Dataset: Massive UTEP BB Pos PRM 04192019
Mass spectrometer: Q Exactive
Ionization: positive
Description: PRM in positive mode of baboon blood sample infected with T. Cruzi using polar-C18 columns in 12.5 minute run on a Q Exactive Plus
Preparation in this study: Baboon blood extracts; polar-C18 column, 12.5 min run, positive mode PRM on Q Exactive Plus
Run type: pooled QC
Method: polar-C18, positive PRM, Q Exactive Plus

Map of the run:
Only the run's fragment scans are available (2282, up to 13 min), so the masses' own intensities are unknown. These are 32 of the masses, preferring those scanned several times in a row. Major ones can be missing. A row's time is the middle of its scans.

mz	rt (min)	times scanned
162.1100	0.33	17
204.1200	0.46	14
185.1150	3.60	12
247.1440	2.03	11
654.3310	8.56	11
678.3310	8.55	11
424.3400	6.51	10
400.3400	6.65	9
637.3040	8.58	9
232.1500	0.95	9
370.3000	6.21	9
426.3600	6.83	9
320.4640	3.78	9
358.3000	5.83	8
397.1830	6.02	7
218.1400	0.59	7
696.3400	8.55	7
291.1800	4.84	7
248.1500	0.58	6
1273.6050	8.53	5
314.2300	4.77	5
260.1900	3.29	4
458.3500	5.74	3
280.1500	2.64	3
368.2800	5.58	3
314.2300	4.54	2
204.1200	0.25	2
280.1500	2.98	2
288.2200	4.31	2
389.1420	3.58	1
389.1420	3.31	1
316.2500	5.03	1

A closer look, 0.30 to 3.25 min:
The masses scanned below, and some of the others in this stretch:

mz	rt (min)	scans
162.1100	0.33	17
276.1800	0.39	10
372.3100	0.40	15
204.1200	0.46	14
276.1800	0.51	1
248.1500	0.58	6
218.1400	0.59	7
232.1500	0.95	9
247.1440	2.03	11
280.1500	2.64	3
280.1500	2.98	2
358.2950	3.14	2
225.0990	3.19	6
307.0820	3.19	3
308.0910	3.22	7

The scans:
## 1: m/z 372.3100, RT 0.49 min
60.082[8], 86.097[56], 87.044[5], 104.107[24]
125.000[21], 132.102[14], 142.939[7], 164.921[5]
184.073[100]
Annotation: Fragments with one fitting formula: 104.107 C5H14NO+, 86.097 C5H12N+, 60.082 C3H10N+. Possible markers: 104.107 (choline).

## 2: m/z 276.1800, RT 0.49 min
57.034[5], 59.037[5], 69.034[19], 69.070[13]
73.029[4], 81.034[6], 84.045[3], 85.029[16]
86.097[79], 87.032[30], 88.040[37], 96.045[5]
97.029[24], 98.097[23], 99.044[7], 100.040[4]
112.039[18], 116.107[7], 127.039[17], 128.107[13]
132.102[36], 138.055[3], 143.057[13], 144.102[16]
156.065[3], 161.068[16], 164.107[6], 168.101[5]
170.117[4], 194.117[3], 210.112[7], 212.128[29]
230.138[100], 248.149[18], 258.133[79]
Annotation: Reads as inorganic or metal-containing ion. This scan alone may not settle the call.

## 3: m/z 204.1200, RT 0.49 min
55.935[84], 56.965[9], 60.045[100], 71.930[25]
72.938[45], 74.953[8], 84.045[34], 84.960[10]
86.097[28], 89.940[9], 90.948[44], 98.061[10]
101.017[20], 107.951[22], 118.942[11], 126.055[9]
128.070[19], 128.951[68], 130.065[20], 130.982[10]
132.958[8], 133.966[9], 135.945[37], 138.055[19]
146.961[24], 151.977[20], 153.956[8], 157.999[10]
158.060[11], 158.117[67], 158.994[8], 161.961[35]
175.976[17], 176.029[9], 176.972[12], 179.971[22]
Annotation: Reads as inorganic or metal-containing ion. This scan alone may not settle the call.

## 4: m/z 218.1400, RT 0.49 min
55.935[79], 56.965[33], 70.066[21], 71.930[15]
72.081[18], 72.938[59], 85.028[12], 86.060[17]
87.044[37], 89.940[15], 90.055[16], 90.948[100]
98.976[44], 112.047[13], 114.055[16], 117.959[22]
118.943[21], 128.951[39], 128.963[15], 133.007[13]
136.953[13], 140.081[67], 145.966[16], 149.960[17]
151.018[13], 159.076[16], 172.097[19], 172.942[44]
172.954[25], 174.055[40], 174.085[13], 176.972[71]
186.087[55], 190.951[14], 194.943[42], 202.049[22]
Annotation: Precursor loses C6H10O4 to 72.081. Ion formula C10H20NO4+; adduct and structure open. This scan alone may not settle the call. Much of the strong signal is not assigned to this ion.

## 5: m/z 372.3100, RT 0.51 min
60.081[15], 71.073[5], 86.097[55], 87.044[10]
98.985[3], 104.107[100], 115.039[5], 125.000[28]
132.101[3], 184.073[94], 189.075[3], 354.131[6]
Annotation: Fragments with one fitting formula: 115.039 C5H7O3+, 104.107 C5H14NO+, 87.044 C4H7O2+, 86.097 C5H12N+, 60.081 C3H10N+. Possible markers: 104.107 (choline).

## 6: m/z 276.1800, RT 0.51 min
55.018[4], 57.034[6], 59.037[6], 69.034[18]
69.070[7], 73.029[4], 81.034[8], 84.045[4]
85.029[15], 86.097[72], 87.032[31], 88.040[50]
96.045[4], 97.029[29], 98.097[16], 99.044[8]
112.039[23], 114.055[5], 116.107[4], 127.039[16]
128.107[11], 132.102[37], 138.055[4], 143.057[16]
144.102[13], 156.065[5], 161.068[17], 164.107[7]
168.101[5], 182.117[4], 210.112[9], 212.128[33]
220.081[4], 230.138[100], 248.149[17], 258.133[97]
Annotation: Reads as inorganic or metal-containing ion. This scan alone may not settle the call.

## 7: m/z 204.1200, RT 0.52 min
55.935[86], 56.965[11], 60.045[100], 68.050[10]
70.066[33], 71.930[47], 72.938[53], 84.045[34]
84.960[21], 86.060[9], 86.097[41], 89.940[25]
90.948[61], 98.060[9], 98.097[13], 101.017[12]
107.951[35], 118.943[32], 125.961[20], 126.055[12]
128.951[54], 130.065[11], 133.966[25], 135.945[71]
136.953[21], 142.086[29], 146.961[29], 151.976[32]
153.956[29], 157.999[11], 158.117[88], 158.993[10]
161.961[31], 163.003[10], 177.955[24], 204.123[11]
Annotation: Reads as inorganic or metal-containing ion. This scan alone may not settle the call.

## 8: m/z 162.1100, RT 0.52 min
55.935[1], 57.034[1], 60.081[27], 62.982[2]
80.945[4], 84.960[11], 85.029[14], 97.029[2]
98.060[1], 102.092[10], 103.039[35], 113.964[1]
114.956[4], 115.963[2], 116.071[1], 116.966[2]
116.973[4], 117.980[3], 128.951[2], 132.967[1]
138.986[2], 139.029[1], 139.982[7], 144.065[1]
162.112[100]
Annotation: Reads as inorganic or metal-containing ion. This scan alone may not settle the call.

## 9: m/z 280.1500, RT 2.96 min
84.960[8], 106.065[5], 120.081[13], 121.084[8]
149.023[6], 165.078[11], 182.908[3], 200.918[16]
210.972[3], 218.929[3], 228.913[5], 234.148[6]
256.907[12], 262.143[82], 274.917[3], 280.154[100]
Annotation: Reads as inorganic or metal-containing ion. This scan alone may not settle the call.

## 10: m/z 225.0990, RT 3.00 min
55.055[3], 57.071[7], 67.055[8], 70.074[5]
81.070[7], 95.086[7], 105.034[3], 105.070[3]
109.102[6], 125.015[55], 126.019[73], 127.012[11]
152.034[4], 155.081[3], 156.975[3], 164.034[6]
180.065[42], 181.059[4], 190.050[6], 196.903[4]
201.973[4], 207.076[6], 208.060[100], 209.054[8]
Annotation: Fragments with one fitting formula: 109.102 C8H13+, 95.086 C7H11+, 81.070 C6H9+, 67.055 C5H7+, 57.071 C4H9+.

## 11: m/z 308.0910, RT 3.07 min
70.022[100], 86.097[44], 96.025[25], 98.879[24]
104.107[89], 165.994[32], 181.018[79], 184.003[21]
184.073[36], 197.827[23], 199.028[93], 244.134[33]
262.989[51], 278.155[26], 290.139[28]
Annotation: Fragments with one fitting formula: 104.107 C5H14NO+, 86.097 C5H12N+. Possible markers: 104.107 (choline).

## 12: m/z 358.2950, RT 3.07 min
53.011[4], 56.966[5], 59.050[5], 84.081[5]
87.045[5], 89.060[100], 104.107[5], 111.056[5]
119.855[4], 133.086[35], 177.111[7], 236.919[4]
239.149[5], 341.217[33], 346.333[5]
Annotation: Peaks explained: 104.107 C5H14NO+, 87.045 C4H7O2+, 84.081 C5H10N+, 59.050 C3H7O+. Ion formula probably C20H40NO4+.

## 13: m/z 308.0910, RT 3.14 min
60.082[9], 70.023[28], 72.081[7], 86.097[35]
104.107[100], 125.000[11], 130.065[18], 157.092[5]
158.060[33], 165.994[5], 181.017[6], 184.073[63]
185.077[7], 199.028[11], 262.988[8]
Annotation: Fragments with one fitting formula: 104.107 C5H14NO+, 86.097 C5H12N+, 72.081 C4H10N+, 60.082 C3H10N+. Possible markers: 104.107 (choline).

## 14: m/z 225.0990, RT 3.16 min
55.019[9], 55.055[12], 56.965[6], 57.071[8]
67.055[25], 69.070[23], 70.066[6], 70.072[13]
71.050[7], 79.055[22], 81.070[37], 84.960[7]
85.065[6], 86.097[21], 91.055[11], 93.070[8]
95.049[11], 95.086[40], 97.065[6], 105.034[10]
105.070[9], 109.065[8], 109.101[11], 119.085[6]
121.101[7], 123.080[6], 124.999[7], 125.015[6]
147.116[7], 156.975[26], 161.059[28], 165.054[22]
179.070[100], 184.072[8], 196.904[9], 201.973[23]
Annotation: Probably not a sample metabolite as such: calcium adduct ion, CaC5H19N3O4+.

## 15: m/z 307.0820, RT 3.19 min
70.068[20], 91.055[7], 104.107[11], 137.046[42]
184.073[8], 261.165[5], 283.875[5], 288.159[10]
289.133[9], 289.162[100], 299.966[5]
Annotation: Fragments with one fitting formula: 104.107 C5H14NO+, 91.055 C7H7+.

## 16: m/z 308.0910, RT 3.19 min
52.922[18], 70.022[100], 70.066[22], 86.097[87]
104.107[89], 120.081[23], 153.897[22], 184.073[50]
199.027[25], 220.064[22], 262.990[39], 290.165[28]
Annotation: Fragments with one fitting formula: 104.107 C5H14NO+, 86.097 C5H12N+, 70.066 C4H8N+. Possible markers: 104.107 (choline), 70.066 (proline immonium).

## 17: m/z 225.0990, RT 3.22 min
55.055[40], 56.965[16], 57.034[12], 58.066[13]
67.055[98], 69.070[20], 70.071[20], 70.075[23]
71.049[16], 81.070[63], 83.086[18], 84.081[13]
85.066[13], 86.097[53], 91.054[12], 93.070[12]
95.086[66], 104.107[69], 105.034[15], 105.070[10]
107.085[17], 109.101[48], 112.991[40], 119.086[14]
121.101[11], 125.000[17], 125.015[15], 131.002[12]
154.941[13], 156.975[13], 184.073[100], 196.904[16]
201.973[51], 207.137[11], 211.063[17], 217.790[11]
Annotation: Precursor loses C2H8NO4P to 84.081. Fragments with one fitting formula: 104.107 C5H14NO+, 95.086 C7H11+, 86.097 C5H12N+, 81.070 C6H9+, 67.055 C5H7+. Possible markers: 104.107 (choline). Tentative formulas, best first: C9H13N4O3+, score 0.11.

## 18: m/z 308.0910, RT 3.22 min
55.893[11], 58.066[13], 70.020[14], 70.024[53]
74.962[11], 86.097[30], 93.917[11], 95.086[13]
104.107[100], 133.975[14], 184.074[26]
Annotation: Ion formula probably C17H11N5Na+. This scan alone may not settle the call. Much of the strong signal is not assigned to this ion.

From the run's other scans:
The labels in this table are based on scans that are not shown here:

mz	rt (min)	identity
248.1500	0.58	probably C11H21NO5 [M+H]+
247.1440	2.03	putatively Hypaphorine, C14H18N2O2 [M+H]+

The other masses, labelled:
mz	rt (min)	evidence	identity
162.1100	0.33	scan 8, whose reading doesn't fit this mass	unlabelled
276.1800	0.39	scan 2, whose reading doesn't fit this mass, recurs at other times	unlabelled (perhaps background, or a peak's tail)
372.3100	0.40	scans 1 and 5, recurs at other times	unlabelled (perhaps background, or a peak's tail)
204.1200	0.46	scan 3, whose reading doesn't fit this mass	unlabelled
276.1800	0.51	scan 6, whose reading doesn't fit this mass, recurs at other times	unlabelled (perhaps background, or a peak's tail)
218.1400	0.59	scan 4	probably C10H20NO4+ (the spectrum may be mixed)
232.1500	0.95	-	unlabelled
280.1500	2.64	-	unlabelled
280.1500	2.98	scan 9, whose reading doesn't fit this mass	unlabelled
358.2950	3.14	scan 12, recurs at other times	tentatively C20H40NO4+ (perhaps background, or a peak's tail)
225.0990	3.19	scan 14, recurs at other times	probably a calcium adduct ion (perhaps background, or a peak's tail)
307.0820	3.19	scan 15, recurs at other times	unlabelled (perhaps background, or a peak's tail)
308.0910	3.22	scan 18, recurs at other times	tentatively C17H11N5Na+ (the spectrum may be mixed) (perhaps background, or a peak's tail)